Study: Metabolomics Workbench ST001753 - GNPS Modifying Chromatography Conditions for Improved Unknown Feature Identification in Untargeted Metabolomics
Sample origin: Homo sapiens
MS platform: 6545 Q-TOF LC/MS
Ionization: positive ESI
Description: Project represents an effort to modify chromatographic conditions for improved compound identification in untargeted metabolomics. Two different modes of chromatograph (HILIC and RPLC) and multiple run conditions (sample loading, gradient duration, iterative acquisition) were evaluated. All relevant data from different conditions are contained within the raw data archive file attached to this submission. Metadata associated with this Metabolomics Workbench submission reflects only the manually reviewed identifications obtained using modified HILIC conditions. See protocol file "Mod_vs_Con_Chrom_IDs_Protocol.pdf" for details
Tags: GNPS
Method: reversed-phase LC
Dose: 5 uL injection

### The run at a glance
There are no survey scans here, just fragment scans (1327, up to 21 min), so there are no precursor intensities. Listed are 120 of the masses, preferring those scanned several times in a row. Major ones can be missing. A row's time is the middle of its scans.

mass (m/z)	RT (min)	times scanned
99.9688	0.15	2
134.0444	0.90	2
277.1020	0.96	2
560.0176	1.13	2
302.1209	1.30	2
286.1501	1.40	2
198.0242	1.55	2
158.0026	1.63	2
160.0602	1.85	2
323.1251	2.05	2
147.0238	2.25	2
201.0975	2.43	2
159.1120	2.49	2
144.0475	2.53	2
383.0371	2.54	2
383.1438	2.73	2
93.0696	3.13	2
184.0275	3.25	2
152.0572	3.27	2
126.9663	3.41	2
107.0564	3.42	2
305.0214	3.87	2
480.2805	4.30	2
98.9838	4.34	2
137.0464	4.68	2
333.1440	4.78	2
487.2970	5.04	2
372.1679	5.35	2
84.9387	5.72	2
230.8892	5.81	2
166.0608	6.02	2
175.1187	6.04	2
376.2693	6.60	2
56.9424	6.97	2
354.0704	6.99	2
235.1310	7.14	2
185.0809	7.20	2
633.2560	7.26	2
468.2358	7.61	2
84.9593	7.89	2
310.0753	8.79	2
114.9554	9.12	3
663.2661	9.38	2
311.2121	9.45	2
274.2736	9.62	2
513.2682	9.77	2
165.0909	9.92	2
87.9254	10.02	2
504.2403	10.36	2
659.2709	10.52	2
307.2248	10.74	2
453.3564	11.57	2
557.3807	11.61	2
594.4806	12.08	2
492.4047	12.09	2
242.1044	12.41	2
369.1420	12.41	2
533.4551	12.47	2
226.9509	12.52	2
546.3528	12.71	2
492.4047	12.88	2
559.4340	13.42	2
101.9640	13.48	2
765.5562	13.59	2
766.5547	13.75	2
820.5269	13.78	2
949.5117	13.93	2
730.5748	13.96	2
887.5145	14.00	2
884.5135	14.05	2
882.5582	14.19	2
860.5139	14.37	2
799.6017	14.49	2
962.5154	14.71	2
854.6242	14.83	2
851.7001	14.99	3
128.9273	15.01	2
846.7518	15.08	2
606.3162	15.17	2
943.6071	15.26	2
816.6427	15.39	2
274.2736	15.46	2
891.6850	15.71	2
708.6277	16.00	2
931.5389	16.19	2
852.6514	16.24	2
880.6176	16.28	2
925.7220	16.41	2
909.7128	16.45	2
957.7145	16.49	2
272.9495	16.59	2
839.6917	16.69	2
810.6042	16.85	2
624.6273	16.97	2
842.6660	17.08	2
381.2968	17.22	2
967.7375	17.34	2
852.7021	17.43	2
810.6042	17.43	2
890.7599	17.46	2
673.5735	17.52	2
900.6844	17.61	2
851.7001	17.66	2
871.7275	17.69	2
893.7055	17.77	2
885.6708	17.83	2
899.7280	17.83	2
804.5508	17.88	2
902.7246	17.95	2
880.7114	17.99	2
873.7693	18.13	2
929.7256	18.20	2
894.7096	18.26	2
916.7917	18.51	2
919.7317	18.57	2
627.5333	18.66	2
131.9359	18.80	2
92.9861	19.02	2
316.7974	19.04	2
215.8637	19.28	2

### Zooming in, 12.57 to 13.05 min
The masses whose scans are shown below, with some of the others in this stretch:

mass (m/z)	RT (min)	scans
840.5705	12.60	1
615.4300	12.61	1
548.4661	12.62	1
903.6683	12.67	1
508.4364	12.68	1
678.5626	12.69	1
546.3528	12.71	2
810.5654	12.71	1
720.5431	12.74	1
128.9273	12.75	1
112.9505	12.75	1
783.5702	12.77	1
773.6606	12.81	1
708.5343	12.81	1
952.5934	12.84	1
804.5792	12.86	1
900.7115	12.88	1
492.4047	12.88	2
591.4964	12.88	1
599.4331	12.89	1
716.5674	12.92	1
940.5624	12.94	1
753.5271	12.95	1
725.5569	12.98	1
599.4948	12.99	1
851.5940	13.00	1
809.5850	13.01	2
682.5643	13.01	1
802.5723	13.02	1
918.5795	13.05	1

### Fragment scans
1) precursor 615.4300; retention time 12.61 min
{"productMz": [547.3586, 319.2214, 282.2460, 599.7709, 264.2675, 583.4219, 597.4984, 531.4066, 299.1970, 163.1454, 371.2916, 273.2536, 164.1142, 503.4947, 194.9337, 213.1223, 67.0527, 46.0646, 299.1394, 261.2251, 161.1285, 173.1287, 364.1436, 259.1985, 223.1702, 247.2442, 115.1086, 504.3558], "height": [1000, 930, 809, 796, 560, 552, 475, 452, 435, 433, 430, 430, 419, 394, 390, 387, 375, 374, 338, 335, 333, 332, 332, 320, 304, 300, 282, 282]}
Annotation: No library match. No confident formula. Low-mass fragments fit 46.0646 C2H8N+.

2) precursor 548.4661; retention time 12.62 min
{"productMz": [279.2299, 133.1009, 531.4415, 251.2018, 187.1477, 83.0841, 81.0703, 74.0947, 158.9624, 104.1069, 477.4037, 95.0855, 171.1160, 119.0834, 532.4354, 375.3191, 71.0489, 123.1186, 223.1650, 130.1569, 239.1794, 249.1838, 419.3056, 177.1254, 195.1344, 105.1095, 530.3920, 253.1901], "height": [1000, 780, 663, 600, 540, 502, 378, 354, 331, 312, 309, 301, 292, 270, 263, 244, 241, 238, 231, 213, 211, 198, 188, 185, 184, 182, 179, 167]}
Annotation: Best ion formula, uncertain: C34H62NO4+. (p = 0.79).
Assigned peaks:
- 71.0489 C4H7O+
- 81.0703 C6H9+
- 95.0855 C7H11+
- 104.1069 C5H14NO+
- 133.1009 C10H13+
- 171.1160 C13H15+
- 187.1477 C14H19+
- 239.1794 C18H23+
- 249.1838 C16H25O2+
- 251.2018 C16H27O2+
- 279.2299 C18H31O2+
- 531.4415 C34H59O4+ (loss of NH3)
- 532.4354 C33H58NO4+ (loss of CH4)

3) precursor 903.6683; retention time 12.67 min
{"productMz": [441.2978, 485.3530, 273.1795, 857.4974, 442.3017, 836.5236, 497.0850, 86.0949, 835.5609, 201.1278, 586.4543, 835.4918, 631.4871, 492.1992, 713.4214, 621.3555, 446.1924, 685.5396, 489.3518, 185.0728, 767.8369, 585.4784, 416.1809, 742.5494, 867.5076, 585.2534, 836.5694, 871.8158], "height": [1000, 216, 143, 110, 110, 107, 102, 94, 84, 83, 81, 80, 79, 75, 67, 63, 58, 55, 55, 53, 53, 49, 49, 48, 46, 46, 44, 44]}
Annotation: Best ion formula, uncertain: C52H91N2O10+. (p = 0.51).
Assigned peaks:
- 201.1278 C14H17O+
- 273.1795 C13H25N2O4+
- 485.3530 C33H45N2O+
- 631.4871 C34H67N2O8+
- 742.5494 C41H76NO10+

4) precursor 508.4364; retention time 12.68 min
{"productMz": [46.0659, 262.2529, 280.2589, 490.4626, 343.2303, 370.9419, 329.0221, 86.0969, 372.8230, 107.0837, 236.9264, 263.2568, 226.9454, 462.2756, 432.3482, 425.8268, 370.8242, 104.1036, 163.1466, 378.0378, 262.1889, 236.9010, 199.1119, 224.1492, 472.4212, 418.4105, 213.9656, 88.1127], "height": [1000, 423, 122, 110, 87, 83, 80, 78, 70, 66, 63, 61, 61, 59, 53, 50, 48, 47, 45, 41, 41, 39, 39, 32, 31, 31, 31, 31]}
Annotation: Ion C31H58NO4+, likely [M+H]+ of C31H57NO4; structure open. (p = 0.74).
Assigned peaks:
- 46.0659 C2H8N+
- 86.0969 C5H12N+
- 262.2529 C18H32N+

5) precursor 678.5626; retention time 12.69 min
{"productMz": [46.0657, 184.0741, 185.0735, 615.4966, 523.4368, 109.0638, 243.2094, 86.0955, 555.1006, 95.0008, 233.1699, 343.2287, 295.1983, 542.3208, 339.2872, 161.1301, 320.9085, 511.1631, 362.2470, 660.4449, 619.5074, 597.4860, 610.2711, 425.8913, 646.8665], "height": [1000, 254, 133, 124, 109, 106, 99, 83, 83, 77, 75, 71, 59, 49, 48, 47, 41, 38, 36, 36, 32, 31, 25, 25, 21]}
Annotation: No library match. No confident formula. Low-mass fragments fit 86.0955 C5H12N+, 46.0657 C2H8N+.

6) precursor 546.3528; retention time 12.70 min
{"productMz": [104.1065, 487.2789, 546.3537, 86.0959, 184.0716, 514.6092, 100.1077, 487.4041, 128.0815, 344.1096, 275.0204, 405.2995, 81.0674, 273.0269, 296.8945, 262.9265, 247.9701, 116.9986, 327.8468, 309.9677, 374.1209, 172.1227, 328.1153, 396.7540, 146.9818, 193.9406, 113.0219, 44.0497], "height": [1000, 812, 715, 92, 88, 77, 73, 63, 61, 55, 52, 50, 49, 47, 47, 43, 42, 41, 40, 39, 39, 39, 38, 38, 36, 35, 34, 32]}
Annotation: Probably LPC 18:0, C26H54NO7P, as [M+Na]+. (p = 0.90).
Assigned peaks:
- 86.0959 C5H12N+
- 104.1065 C5H14NO+
- 487.2789 C23H45NaO7P+ (loss of C3H9N)
- 546.3537 C26H54NNaO7P+ (precursor)

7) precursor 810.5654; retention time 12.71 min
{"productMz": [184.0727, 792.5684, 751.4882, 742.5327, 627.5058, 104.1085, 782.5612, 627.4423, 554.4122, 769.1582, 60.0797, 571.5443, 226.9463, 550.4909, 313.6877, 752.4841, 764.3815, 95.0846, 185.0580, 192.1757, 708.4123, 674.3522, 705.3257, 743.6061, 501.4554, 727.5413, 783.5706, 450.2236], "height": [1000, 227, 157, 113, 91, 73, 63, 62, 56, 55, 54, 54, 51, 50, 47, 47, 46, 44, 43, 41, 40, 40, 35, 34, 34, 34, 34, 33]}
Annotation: Best ion formula, uncertain: C45H81NO9P+. (p = 0.84). Likely class: Glycerophospholipids.
Assigned peaks:
- 60.0797 C3H10N+
- 95.0846 C7H11+
- 184.0727 C5H15NO4P+
- 185.0580 C5H14O5P+
- 192.1757 C13H22N+
- 571.5443 C39H71O2+
- 742.5327 C41H77NO8P+ (loss of C4H4O)
- 751.4882 C42H72O9P+ (loss of C3H9N)
- 752.4841 C41H71NO9P+ (loss of C4H10)

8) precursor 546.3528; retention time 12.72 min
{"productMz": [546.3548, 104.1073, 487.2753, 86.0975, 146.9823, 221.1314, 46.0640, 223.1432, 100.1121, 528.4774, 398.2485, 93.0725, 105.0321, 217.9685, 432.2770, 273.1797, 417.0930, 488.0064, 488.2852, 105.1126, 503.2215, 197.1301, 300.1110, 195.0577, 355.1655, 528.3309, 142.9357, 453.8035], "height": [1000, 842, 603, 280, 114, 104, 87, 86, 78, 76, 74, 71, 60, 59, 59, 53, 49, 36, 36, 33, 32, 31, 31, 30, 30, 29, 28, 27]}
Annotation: C26H54NO7P, [M+Na]+: LPC 18:0 or an isomer (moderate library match). Belongs to lysophosphatidylcholine.
Assigned peaks:
- 86.0975 C5H12N+
- 104.1073 C5H14NO+
- 146.9823 C2H5NaO4P+
- 487.2753 C23H45NaO7P+ (loss of C3H9N)
- 546.3548 C26H54NNaO7P+ (precursor)

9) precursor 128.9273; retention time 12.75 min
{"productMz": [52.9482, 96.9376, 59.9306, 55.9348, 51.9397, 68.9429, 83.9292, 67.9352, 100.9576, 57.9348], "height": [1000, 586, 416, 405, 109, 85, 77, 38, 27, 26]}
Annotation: Likely inorganic or metal-containing ion. (p = 0.80)

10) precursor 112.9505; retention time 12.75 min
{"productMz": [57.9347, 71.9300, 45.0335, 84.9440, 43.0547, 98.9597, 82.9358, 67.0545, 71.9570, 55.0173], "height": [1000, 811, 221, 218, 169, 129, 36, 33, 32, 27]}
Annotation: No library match. No confident formula.

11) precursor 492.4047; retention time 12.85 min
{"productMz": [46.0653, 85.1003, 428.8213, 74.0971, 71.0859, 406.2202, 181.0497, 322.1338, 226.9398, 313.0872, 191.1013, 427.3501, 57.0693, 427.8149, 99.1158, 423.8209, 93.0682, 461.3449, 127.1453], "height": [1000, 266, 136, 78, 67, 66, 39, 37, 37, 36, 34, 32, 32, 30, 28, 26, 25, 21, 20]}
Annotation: Best ion formula, uncertain: C30H54NO4+. (p = 0.54).
Assigned peaks:
- 46.0653 C2H8N+
- 71.0859 C5H11+
- 74.0971 C4H12N+
- 85.1003 C6H13+

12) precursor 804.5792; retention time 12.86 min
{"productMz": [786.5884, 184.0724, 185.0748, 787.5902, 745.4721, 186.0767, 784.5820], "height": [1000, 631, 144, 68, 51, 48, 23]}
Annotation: Best ion formula, uncertain: C43H83NO10P+. Some main peaks are unassigned, so the spectrum may be mixed.

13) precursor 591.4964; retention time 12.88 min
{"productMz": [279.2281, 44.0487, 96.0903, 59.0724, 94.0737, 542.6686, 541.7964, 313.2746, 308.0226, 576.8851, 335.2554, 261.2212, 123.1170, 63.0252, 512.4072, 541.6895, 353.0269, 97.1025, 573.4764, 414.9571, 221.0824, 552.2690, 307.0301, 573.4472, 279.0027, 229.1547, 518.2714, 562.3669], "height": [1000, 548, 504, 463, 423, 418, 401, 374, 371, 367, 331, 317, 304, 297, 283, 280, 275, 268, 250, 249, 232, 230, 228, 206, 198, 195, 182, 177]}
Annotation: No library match. No confident formula. Low-mass fragments fit 123.1170 C9H15+, 44.0487 C2H6N+.

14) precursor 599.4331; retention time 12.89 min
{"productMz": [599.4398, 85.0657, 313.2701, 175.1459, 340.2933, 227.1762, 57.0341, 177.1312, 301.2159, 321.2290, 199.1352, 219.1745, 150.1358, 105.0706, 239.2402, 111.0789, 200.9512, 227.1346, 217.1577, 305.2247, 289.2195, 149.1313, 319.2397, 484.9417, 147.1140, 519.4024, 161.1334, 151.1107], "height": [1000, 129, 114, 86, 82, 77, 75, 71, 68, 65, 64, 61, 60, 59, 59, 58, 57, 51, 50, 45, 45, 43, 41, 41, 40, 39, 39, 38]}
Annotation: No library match. No confident formula. Low-mass fragments fit 161.1334 C12H17+, 105.0706 C8H9+, 85.0657 C5H9O+, 57.0341 C3H5O+.

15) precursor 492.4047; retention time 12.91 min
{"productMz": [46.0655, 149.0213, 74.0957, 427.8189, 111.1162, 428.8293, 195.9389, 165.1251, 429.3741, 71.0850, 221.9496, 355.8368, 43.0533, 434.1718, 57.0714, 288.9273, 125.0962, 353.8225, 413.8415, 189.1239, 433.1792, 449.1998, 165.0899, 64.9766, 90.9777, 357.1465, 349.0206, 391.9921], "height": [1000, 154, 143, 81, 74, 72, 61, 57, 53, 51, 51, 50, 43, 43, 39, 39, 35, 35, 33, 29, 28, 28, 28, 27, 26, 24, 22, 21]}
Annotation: Best ion formula, uncertain: C30H54NO4+. (p = 0.59).
Assigned peaks:
- 43.0533 C3H7+
- 71.0850 C5H11+
- 111.1162 C8H15+
- 429.3741 C29H49O2+ (loss of CH5NO2)

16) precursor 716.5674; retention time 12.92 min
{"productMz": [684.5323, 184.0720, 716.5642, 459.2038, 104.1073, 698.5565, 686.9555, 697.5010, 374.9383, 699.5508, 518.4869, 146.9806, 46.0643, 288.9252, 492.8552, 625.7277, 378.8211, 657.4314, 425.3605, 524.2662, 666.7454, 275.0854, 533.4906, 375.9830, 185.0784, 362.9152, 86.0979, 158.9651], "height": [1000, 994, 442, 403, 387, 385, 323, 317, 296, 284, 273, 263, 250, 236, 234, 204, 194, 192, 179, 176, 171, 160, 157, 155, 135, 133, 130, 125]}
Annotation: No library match. No confident formula. Losses from the precursor: H2O to 698.5565. Low-mass fragments fit 104.1073 C5H14NO+, 46.0643 C2H8N+. Often a marker: 104.1073 (choline); isomers are possible.

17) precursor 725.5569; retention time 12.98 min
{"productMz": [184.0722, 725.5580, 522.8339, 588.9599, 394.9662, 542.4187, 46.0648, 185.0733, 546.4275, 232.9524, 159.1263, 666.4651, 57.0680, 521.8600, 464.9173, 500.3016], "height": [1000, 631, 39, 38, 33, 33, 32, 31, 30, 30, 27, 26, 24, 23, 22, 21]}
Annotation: Probably SM 36:4;O2, C41H77N2O6P, as [M+H]+. (p = 0.74).
Assigned peaks:
- 184.0722 C5H15NO4P+
- 725.5580 C41H78N2O6P+ (precursor)

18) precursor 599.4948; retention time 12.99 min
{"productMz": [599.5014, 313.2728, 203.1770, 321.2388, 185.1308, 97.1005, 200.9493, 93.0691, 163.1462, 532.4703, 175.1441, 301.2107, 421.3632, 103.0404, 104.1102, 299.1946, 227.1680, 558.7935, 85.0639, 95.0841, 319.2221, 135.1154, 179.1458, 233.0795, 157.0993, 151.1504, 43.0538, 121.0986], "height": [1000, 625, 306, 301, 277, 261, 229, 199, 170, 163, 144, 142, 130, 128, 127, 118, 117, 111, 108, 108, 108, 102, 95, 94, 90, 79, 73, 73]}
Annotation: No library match. No confident formula. Low-mass fragments fit 97.1005 C7H13+, 43.0538 C3H7+.

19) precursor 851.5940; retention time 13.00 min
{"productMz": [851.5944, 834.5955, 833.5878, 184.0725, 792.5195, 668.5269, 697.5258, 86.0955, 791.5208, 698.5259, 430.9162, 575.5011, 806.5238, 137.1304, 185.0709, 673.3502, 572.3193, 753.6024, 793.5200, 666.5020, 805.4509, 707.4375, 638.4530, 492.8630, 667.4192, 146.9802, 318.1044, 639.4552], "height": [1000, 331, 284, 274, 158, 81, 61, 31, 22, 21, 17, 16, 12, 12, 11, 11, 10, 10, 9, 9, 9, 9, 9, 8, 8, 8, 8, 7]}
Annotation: Best ion formula, uncertain: C48H85NO9P+. What was isolated is the M+1 isotope of that ion. (p = 0.59)

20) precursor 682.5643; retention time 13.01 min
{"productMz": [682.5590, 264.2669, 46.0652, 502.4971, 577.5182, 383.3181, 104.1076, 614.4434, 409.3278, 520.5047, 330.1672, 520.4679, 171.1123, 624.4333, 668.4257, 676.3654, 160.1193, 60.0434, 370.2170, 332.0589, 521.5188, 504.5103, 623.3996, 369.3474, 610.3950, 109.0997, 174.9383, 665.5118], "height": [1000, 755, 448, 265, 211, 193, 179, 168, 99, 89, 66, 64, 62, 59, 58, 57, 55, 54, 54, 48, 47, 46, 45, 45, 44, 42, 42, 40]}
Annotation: Probably HexCer 34:1;O2, C40H77NO8, as [M+H-H2O]+. (p = 0.74).
Assigned peaks:
- 46.0652 C2H8N+
- 60.0434 C2H6NO+
- 104.1076 C5H14NO+
- 264.2669 C18H34N+
- 409.3278 C25H45O4+
- 502.4971 C34H64NO+
- 504.5103 C34H66NO+
- 520.4679 C33H62NO3+
- 520.5047 C34H66NO2+
- 577.5182 C37H69O4+
- 682.5590 C40H76NO7+ (precursor)

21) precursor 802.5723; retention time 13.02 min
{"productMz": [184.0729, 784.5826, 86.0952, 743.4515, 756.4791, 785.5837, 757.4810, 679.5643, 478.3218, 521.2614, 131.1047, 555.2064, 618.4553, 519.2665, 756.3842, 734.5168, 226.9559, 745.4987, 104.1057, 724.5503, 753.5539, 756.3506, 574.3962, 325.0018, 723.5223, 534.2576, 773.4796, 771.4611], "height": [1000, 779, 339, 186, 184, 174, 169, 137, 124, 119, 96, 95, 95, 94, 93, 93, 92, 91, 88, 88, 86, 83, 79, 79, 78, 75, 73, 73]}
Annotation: Best ion formula, uncertain: C47H81NO7P+.

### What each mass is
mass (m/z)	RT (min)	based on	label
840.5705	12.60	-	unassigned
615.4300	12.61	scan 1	unassigned
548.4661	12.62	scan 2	tentatively C34H62NO4+
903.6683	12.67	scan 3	tentatively C52H91N2O10+
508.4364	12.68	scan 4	probably C31H57NO4 [M+H]+
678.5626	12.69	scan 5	unassigned
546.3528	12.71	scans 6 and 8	likely LPC 18:0, C26H54NO7P [M+Na]+
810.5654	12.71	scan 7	tentatively C45H81NO9P+
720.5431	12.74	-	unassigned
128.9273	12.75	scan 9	probably an inorganic or metal-containing ion
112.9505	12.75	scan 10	unassigned
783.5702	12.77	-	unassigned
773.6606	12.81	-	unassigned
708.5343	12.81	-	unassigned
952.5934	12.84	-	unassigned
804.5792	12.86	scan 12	tentatively C43H83NO10P+ (the spectrum may be mixed)
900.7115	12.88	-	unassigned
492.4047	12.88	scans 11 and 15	tentatively C30H54NO4+
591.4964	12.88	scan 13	unassigned
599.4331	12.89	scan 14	unassigned
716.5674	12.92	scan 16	unassigned
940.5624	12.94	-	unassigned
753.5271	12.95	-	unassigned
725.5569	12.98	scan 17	likely SM 36:4;O2, C41H77N2O6P [M+H]+
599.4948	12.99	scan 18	unassigned
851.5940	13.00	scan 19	perhaps an isotope peak of C48H85NO9P+
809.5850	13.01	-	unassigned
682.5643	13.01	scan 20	likely HexCer 34:1;O2, C40H77NO8 [M+H-H2O]+
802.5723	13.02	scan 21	tentatively C47H81NO7P+
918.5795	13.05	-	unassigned